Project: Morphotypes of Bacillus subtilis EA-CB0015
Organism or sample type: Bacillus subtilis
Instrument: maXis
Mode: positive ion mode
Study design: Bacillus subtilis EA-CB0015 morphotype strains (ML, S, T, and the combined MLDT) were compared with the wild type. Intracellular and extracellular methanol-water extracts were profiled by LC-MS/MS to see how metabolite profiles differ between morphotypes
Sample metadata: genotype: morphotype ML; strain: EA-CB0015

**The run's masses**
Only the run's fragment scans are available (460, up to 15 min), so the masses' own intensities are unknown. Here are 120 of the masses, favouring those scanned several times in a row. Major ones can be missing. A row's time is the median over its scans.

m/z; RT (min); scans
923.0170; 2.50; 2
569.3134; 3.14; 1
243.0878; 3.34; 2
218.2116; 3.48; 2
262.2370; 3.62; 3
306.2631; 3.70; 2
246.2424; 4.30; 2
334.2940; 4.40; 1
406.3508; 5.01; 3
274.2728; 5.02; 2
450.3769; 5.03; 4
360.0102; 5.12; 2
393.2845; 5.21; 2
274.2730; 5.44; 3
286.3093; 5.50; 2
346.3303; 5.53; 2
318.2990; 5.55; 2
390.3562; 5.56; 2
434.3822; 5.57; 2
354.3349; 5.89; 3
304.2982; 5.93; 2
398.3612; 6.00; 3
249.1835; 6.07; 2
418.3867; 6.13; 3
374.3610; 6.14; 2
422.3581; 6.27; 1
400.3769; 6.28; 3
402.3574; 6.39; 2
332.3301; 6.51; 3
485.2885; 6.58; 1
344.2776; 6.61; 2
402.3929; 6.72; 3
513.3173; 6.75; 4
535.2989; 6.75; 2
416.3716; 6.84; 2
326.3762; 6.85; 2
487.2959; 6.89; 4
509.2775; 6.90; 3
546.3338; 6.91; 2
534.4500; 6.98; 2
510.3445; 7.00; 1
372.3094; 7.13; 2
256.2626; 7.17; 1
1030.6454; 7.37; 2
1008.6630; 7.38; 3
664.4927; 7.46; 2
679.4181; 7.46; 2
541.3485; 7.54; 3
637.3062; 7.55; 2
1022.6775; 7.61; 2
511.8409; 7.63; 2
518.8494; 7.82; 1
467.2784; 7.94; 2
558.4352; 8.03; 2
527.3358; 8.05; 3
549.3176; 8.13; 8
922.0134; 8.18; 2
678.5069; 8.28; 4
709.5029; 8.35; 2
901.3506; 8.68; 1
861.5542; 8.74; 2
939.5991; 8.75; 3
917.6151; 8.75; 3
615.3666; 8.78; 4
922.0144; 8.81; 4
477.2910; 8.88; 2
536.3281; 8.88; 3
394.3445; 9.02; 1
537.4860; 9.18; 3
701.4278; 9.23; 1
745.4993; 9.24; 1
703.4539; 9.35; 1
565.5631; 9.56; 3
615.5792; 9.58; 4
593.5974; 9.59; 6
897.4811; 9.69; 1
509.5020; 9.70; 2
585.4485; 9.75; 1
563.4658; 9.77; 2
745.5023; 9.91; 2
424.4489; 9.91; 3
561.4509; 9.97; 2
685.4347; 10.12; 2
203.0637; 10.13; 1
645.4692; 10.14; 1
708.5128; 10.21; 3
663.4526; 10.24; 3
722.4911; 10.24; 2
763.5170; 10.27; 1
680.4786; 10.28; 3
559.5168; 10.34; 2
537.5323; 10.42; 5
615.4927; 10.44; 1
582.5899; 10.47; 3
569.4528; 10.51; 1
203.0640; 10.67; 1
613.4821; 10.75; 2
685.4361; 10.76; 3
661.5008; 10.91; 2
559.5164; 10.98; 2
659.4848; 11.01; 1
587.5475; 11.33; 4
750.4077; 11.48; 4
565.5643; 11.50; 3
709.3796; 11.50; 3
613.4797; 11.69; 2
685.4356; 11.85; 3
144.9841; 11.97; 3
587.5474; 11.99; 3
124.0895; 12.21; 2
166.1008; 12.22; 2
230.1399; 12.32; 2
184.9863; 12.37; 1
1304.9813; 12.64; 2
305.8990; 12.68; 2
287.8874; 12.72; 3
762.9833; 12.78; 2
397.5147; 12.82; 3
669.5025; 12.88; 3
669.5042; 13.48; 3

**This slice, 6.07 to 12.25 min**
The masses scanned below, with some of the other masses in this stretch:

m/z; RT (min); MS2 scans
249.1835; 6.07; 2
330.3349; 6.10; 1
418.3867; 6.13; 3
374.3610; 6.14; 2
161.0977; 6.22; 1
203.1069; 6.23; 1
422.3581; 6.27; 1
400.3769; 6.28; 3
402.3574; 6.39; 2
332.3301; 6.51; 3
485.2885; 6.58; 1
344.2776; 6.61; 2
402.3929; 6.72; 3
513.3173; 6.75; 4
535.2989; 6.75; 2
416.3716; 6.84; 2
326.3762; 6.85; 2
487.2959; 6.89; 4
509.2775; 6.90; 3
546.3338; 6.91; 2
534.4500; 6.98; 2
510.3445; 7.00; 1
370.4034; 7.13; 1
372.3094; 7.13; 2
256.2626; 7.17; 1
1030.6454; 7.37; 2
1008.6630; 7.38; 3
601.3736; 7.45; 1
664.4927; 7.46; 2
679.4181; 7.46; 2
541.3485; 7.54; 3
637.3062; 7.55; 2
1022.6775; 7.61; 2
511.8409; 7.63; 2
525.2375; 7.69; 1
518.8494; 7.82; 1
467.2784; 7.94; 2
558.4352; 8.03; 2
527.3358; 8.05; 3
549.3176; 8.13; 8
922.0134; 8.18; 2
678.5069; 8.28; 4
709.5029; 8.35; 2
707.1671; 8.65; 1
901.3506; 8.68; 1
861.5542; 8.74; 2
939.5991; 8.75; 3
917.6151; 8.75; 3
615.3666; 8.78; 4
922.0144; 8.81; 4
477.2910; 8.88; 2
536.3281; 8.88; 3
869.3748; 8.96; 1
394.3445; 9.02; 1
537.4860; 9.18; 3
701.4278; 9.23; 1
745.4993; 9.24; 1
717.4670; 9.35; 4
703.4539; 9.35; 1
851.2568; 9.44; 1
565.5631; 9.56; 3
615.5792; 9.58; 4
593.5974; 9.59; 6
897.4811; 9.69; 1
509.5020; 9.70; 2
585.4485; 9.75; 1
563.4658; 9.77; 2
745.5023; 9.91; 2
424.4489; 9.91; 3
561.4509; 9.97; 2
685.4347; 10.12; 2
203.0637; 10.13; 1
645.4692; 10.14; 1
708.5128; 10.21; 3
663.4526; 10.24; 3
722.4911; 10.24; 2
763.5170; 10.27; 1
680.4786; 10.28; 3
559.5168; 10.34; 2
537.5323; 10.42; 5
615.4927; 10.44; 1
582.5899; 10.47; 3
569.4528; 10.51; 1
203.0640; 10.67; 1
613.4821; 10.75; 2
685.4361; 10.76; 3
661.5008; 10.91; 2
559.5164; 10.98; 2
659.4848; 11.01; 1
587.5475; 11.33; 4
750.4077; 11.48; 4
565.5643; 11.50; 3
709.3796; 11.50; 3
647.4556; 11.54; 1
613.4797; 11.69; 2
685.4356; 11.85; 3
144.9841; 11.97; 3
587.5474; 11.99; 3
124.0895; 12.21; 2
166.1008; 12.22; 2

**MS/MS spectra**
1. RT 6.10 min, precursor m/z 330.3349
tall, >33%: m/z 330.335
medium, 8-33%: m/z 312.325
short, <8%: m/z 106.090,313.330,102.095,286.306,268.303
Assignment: Composition C20H44NO2+; not identified further.

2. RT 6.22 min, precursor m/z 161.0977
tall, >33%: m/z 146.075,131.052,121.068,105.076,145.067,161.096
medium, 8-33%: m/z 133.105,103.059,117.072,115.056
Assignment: Precursor loses C2H6O to 115.056.

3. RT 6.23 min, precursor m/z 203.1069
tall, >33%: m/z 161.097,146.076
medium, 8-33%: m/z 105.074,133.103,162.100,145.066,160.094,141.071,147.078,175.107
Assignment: Composition C13H15O2+; not identified further. This scan alone may not settle the call. Much of the strong signal is not assigned to this ion.

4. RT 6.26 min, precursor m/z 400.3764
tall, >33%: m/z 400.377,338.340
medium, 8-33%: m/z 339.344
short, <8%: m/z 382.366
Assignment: [M+H]+ of C24H49NO3; probably CCCCCCCCC=CCCCCCCCCN(CCO)CCOCCO or a near isomer.

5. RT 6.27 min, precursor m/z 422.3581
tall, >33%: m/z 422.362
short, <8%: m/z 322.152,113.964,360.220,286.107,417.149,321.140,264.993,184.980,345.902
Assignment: Comes out with scan 4, and the two masses fit one molecule, C24H49NO3, as [M+H]+ there and [M+Na]+ here. That would make the ion C24H49NNaO3+.

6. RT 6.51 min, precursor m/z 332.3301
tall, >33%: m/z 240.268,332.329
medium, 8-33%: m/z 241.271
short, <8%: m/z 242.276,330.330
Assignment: [M]+ of C23H42N; a weak lead is Benzyl-dimethyl-tetradecylammonium, CCCCCCCCCCCCCC[N+](C)(C)Cc1ccccc1 or something close to it. This scan alone may not settle the call.

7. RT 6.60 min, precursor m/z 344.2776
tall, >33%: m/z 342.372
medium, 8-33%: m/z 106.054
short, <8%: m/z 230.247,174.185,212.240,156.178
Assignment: Tentative composition C19H38NO4+. Much of the strong signal is not assigned to this ion.

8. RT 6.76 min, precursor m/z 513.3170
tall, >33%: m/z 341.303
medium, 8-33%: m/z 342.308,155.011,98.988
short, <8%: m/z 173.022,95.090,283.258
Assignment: Probably LPG 18:0, C24H49O9P, as [M+H]+.

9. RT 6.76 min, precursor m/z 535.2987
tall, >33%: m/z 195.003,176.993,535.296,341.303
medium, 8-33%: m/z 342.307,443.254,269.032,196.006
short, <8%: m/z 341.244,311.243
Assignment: Elutes with scan 8, and the two masses fit one molecule, C24H49O9P, as [M+H]+ there and [M+Na]+ here. A weak lead: LPG 18:0, C24H49O9P, [M+Na]+. This ion alone may not settle the call.

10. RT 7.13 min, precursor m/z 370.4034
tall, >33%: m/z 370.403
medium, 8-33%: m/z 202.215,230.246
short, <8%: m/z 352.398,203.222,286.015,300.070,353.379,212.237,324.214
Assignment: Composition C24H52NO+; not identified further.

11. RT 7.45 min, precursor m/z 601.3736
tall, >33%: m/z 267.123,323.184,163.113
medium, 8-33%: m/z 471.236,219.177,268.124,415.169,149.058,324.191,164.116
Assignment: Likely formula C35H52O8 ([M+H]+, ion C35H53O8+).
Possible structures for C35H52O8 [M+H]+ (probability): CC(C)(C)c1cc(CCC(=O)OCC(CO)(CO)COC(=O)CCc2cc(C(C)(C)C)c(O)c(C(C)(C)C)c2)ccc1O (in silico) 0.12 | not listed 0.88

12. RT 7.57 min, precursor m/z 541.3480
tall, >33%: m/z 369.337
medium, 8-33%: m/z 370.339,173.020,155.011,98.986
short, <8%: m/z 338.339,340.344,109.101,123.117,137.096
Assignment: A weak lead: LPG 20:0, C26H53O9P, [M+H]+.

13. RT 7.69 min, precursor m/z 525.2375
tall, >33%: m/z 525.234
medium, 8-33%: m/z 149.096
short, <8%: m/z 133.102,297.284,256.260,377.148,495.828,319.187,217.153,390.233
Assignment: Tentative composition C32H33N2O5+.

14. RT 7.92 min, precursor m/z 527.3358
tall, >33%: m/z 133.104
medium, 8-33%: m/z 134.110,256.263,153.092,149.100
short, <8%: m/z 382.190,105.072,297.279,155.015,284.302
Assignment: Tentative composition C32H47O6+. This scan alone may not settle the call. Much of the strong signal is not assigned to this ion.

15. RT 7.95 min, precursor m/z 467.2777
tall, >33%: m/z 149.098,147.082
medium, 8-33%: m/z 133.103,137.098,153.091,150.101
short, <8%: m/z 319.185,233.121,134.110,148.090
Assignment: Tentative composition C29H39O5+. This scan alone may not settle the call. Much of the strong signal is not assigned to this ion.

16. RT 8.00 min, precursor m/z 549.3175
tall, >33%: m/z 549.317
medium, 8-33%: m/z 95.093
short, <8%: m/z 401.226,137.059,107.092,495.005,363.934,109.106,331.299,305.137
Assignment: Tentative composition C32H46NaO6+. This ion alone may not settle the call.

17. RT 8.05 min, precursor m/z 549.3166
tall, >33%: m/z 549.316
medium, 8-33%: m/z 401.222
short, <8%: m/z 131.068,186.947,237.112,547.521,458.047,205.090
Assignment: Tentative composition C32H46NaO6+. This ion alone may not settle the call.

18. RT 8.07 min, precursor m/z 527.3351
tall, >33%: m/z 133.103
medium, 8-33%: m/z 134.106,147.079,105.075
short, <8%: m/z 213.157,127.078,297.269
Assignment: Tentative composition C32H47O6+. This scan alone may not settle the call.

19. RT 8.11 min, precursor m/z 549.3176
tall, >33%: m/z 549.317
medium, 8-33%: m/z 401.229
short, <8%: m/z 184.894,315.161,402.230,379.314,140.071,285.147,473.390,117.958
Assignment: Tentative composition C32H46NaO6+. This ion alone may not settle the call.

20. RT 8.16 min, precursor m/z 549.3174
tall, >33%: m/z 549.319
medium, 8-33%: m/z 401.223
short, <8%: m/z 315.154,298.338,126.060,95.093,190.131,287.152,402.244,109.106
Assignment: Tentative composition C32H46NaO6+. This ion alone may not settle the call.

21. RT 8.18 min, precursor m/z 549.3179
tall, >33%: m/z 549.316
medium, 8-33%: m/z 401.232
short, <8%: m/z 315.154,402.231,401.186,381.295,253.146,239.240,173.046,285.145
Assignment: Tentative composition C32H46NaO6+. This ion alone may not settle the call.

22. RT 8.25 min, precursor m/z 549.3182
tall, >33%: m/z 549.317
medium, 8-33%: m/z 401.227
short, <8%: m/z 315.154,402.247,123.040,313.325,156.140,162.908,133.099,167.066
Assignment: Tentative composition C32H46NaO6+. This ion alone may not settle the call.

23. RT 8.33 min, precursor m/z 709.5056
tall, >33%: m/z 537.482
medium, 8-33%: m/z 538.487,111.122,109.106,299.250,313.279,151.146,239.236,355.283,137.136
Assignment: Likely formula C37H73O10P ([M+H]+, ion C37H74O10P+). This scan alone may not settle the call.

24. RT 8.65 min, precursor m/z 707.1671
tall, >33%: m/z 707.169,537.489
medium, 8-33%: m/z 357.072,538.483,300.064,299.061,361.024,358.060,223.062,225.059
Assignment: Likely siloxane background ion. This scan alone may not settle the call.

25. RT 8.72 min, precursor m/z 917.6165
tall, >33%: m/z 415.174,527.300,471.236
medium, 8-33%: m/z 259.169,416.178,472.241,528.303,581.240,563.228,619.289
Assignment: Likely CC(C)(C)c1cc(CCC(=O)OCC(CO)(COC(=O)CCc2cc(C(C)(C)C)c(O)c(C(C)(C)C)c2)COC(=O)CCc2cc(C(C)(C)C)c(O)c(C(C)(C)C)c2)cc(C(C)(C)C)c1O (C56H84O10, [M+H]+).
Possible structures for C56H84O10 [M+H]+ (probability): CC(C)(C)c1cc(CCC(=O)OCC(CO)(COC(=O)CCc2cc(C(C)(C)C)c(O)c(C(C)(C)C)c2)COC(=O)CCc2cc(C(C)(C)C)c(O)c(C(C)(C)C)c2)cc(C(C)(C)C)c1O 0.72 | not listed 0.28

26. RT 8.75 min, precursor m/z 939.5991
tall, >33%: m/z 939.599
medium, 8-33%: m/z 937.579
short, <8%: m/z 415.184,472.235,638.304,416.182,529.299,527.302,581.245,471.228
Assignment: Appears at about the same time as scan 25, and together they fit one molecule, C56H84O10, as [M+H]+ there and [M+Na]+ here. So this ion is probably C56H84NaO10+.

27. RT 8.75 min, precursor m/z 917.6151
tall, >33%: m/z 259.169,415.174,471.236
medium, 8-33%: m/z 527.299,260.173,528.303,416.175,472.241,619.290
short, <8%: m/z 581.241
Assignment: Likely CC(C)(C)c1cc(CCC(=O)OCC(CO)(COC(=O)CCc2cc(C(C)(C)C)c(O)c(C(C)(C)C)c2)COC(=O)CCc2cc(C(C)(C)C)c(O)c(C(C)(C)C)c2)cc(C(C)(C)C)c1O (C56H84O10, [M+H]+).
Possible structures for C56H84O10 [M+H]+ (probability): CC(C)(C)c1cc(CCC(=O)OCC(CO)(COC(=O)CCc2cc(C(C)(C)C)c(O)c(C(C)(C)C)c2)COC(=O)CCc2cc(C(C)(C)C)c(O)c(C(C)(C)C)c2)cc(C(C)(C)C)c1O 0.72 | not listed 0.28

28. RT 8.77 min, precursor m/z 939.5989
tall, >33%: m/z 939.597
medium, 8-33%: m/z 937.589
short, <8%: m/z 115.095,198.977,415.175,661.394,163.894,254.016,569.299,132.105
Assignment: Appears at about the same time as scan 25, and the two masses fit one molecule, C56H84O10, as [M+H]+ there and [M+Na]+ here. So this ion is probably C56H84NaO10+.

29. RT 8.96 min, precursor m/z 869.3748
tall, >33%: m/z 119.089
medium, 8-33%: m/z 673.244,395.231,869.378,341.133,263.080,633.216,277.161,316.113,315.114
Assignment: Likely formula C53H58O7P2 ([M+H]+, ion C53H59O7P2+). This scan alone may not settle the call.
Possible structures for C53H58O7P2 [M+H]+ (probability): CC(C)(c1ccccc1)c1ccc(OP2OCC3(CO2)COP(=O)(Oc2ccc(C(C)(C)c4ccccc4)cc2C(C)(C)c2ccccc2)OC3)c(C(C)(C)c2ccccc2)c1 (in silico) 0.11 | not listed 0.89

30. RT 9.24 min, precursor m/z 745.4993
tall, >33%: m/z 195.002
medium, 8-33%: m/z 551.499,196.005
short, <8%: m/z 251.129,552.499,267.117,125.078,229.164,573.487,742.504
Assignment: Likely formula C38H75O10P ([M+Na]+, ion C38H75NaO10P+). Class: Glycerophospholipids.

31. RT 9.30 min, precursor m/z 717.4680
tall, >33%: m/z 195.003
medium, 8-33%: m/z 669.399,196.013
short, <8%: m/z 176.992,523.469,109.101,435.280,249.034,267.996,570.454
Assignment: Tentative composition C36H71NaO10P+.

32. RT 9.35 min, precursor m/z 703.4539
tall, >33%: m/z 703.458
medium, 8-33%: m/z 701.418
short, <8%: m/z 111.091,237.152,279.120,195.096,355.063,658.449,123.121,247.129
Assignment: Tentative composition C35H69NaO10P+. This scan alone may not settle the call.

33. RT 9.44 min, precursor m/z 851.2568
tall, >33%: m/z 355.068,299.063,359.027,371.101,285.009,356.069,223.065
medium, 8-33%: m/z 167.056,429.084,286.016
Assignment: Likely siloxane background ion.

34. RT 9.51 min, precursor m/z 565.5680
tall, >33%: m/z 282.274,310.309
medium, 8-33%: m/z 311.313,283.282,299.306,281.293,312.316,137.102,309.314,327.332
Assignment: Composition C36H73N2O2+; not identified further. This scan alone may not settle the call. Much of the strong signal is not assigned to this ion.

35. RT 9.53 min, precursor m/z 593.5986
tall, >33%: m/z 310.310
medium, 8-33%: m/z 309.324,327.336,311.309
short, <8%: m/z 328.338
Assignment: [M+H]+ of C38H76N2O2; a weak lead is CCCCCCCCCCCCCCCCCC(=O)NCCNC(=O)CCCCCCCCCCCCCCCCC or something close to it. This scan alone may not settle the call.

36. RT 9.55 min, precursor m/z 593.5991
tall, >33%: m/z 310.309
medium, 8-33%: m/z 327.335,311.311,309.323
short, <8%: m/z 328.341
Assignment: Likely formula C38H76N2O2 ([M+H]+, ion C38H77N2O2+). This scan alone may not settle the call.
Possible structures for C38H76N2O2 [M+H]+ (probability): CCCCCCCCCCCCCCCCCC(=O)NCCNC(=O)CCCCCCCCCCCCCCCCC 0.39 | CC(C)CCCCCCCCCCCCCCC(=O)NCCNC(=O)CCCCCCCCCCCCCCC(C)C 0.04 | not listed 0.57

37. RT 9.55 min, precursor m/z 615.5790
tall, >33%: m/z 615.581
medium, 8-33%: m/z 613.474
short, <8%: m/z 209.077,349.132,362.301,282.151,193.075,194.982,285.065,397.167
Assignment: Appears at about the same time as scan 35, and the two masses fit one molecule, C38H76N2O2, as [M+H]+ there and [M+Na]+ here. So this ion is probably C38H76N2NaO2+.

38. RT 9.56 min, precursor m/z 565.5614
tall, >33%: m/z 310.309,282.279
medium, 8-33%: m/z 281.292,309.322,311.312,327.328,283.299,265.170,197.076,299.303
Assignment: [M+H]+ of C36H72N2O2; probably N-[2-(hexadecanoylamino)ethyl]octadecanamide, CCCCCCCCCCCCCCCCCC(=O)NCCNC(=O)CCCCCCCCCCCCCCC or a near isomer. Class: Fatty Acyls. This scan alone may not settle the call.

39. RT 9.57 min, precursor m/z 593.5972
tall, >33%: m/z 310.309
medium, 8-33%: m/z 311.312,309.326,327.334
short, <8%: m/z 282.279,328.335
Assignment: [M+H]+ of C38H76N2O2; probably CCCCCCCCCCCCCCCCCC(=O)NCCNC(=O)CCCCCCCCCCCCCCCCC or a near isomer.

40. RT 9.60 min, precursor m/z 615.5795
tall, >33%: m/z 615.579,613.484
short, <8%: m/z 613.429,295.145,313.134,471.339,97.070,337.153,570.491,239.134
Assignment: Appears at about the same time as scan 39, and the two masses fit one molecule, C38H76N2O2, as [M+H]+ there and [M+Na]+ here. That would make the ion C38H76N2NaO2+.

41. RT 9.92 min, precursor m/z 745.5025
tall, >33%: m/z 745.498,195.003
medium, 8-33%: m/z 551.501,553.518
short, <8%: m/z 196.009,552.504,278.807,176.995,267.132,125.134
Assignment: Tentative composition C38H75NaO10P+.

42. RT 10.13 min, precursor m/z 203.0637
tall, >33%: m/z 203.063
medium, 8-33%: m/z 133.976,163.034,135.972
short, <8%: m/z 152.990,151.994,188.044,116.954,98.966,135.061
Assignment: Tentative composition C11H11N2S+. This spectrum alone may not be enough to confirm it.

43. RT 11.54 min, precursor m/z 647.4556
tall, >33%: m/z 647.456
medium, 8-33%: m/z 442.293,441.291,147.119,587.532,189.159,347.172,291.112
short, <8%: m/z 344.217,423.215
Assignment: Composition C42H64O3P+; not identified further. This scan alone may not settle the call.

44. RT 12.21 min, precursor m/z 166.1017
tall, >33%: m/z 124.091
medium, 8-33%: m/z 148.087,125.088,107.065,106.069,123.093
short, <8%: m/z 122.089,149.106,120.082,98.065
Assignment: Precursor loses C2H2O to 124.091.

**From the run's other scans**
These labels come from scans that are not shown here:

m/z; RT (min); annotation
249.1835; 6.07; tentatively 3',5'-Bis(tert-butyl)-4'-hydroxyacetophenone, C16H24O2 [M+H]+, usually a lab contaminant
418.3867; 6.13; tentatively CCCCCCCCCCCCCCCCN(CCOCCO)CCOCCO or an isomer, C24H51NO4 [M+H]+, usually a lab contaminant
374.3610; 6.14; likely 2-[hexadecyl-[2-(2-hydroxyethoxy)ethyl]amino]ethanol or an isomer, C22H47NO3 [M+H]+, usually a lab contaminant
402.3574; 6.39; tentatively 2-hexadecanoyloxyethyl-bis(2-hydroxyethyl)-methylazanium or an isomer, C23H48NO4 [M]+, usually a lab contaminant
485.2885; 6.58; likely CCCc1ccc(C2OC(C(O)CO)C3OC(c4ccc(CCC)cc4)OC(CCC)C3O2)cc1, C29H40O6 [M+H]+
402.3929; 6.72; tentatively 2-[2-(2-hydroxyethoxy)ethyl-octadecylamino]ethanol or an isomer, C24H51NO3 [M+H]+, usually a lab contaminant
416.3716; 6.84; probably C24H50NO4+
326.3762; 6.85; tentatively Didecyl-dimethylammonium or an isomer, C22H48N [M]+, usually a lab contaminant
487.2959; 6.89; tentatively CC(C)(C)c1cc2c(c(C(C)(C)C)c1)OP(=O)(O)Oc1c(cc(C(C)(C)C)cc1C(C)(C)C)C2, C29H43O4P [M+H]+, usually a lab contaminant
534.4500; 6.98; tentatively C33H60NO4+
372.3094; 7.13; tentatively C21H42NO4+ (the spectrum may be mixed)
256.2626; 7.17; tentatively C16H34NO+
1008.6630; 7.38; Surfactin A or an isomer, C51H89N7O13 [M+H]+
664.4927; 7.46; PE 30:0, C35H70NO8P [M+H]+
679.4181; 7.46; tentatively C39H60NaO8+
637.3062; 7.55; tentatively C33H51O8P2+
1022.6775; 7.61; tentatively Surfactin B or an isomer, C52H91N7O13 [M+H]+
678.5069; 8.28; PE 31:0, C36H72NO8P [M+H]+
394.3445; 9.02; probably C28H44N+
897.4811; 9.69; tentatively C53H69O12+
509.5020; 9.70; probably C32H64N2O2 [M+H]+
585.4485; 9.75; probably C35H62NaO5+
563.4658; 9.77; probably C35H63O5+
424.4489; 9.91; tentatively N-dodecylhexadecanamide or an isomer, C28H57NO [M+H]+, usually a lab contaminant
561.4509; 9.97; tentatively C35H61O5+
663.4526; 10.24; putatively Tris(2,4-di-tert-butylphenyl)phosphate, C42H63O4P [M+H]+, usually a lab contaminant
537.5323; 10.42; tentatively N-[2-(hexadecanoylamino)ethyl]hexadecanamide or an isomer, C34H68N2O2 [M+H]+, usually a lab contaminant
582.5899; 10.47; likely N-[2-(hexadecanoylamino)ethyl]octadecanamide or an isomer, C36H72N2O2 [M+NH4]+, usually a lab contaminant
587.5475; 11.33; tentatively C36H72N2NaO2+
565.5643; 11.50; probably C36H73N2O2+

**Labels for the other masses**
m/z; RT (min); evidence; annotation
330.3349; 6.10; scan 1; probably C20H44NO2+
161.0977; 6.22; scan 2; unknown
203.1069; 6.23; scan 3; probably C13H15O2+ (the spectrum may be mixed)
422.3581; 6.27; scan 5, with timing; probably [M+Na]+ of the molecule that gives 400.3769 (likely CCCCCCCCC=CCCCCCCCCN(CCO)CCOCCO or an isomer), usually a lab contaminant
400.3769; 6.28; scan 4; likely CCCCCCCCC=CCCCCCCCCN(CCO)CCOCCO or an isomer, C24H49NO3 [M+H]+, usually a lab contaminant
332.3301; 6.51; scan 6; tentatively Benzyl-dimethyl-tetradecylammonium or an isomer, C23H42N [M]+, usually a lab contaminant
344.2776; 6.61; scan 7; tentatively C19H38NO4+ (the spectrum may be mixed)
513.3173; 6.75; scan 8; likely LPG 18:0, C24H49O9P [M+H]+
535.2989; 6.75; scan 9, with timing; probably [M+Na]+ of the molecule that gives 513.3173 (likely LPG 18:0)
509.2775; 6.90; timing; probably [M+Na]+ of the molecule that gives 487.2959 (C29H43O4P), usually a lab contaminant
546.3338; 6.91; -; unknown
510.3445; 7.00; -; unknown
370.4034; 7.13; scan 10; probably C24H52NO+
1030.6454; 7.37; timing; probably [M+Na]+ of the molecule that gives 1008.6630 (Surfactin A or an isomer)
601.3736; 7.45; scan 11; probably C35H52O8 [M+H]+
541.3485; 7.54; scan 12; tentatively LPG 20:0, C26H53O9P [M+H]+
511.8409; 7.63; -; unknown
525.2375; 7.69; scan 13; tentatively C32H33N2O5+
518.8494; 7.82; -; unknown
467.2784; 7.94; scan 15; tentatively C29H39O5+ (the spectrum may be mixed)
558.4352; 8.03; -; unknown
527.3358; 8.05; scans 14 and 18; tentatively C32H47O6+ (the spectrum may be mixed)
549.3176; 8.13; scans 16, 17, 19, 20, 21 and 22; tentatively C32H46NaO6+
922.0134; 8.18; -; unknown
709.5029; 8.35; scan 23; probably C37H73O10P [M+H]+
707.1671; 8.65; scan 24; probably a siloxane background ion
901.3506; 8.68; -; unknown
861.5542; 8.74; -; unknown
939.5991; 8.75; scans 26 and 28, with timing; probably [M+Na]+ of the molecule that gives 917.6151 (C56H84O10), usually a lab contaminant
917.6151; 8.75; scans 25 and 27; likely CC(C)(C)c1cc(CCC(=O)OCC(CO)(COC(=O)CCc2cc(C(C)(C)C)c(O)c(C(C)(C)C)c2)COC(=O)CCc2cc(C(C)(C)C)c(O)c(C(C)(C)C)c2)cc(C(C)(C)C)c1O, C56H84O10 [M+H]+, usually a lab contaminant
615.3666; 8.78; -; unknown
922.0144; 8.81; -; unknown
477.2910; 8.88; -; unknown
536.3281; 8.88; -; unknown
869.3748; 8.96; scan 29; probably C53H58O7P2 [M+H]+
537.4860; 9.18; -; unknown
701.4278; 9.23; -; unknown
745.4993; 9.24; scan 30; probably C38H75O10P [M+Na]+
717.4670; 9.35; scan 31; tentatively C36H71NaO10P+
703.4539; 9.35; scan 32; tentatively C35H69NaO10P+
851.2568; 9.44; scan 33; probably a siloxane background ion
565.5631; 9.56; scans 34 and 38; likely N-[2-(hexadecanoylamino)ethyl]octadecanamide or an isomer, C36H72N2O2 [M+H]+, usually a lab contaminant
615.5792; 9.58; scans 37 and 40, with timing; probably [M+Na]+ of the molecule that gives 593.5974 (C38H76N2O2), usually a lab contaminant
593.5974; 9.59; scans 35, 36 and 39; likely CCCCCCCCCCCCCCCCCC(=O)NCCNC(=O)CCCCCCCCCCCCCCCCC or an isomer, C38H76N2O2 [M+H]+, usually a lab contaminant
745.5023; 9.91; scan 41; tentatively C38H75NaO10P+
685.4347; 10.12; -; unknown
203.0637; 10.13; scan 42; tentatively C11H11N2S+
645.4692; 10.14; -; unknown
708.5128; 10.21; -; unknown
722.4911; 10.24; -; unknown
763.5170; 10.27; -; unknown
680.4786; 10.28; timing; probably [M+NH4]+ of the molecule that gives 663.4526 (putatively Tris(2,4-di-tert-butylphenyl)phosphate), usually a lab contaminant
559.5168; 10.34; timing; probably [M+Na]+ of the molecule that gives 537.5323 (tentatively N-[2-(hexadecanoylamino)ethyl]hexadecanamide or an isomer), usually a lab contaminant
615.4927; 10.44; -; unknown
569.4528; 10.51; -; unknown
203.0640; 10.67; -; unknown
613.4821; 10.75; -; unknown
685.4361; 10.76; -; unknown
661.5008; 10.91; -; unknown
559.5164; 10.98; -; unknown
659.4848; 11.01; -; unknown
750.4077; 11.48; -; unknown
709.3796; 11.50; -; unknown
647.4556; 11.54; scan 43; probably C42H64O3P+
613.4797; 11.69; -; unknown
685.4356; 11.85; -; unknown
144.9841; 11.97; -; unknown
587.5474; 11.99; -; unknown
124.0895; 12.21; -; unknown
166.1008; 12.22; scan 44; unknown

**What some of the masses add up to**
- At 6.28 min, 2 masses probably come from one molecule, likely CCCCCCCCC=CCCCCCCCCN(CCO)CCOCCO or an isomer (C24H49NO3), usually a lab contaminant: 400.3769 [M+H]+ and 422.3581 [M+Na]+.
- At 6.75 min, 2 masses probably come from one molecule, likely LPG 18:0 (C24H49O9P): 513.3173 [M+H]+ and 535.2989 [M+Na]+.
- At 6.89 min, 2 masses probably come from one molecule, tentatively CC(C)(C)c1cc2c(c(C(C)(C)C)c1)OP(=O)(O)Oc1c(cc(C(C)(C)C)cc1C(C)(C)C)C2 (C29H43O4P), usually a lab contaminant: 487.2959 [M+H]+ and 509.2775 [M+Na]+.
- At 7.38 min, 2 masses probably come from one molecule, Surfactin A or an isomer (C51H89N7O13): 1008.6630 [M+H]+ and 1030.6454 [M+Na]+.
- At 8.75 min, 2 masses probably come from one molecule, likely CC(C)(C)c1cc(CCC(=O)OCC(CO)(COC(=O)CCc2cc(C(C)(C)C)c(O)c(C(C)(C)C)c2)COC(=O)CCc2cc(C(C)(C)C)c(O)c(C(C)(C)C)c2)cc(C(C)(C)C)c1O (C56H84O10), usually a lab contaminant: 917.6151 [M+H]+ and 939.5991 [M+Na]+.
- At 9.59 min, 2 masses probably come from one molecule, likely CCCCCCCCCCCCCCCCCC(=O)NCCNC(=O)CCCCCCCCCCCCCCCCC or an isomer (C38H76N2O2), usually a lab contaminant: 593.5974 [M+H]+ and 615.5792 [M+Na]+.
- At 10.24 min, 2 masses probably come from one molecule, putatively Tris(2,4-di-tert-butylphenyl)phosphate (C42H63O4P), usually a lab contaminant: 663.4526 [M+H]+ and 680.4786 [M+NH4]+.
- At 10.42 min, 2 masses probably come from one molecule, tentatively N-[2-(hexadecanoylamino)ethyl]hexadecanamide or an isomer (C34H68N2O2), usually a lab contaminant: 537.5323 [M+H]+ and 559.5168 [M+Na]+.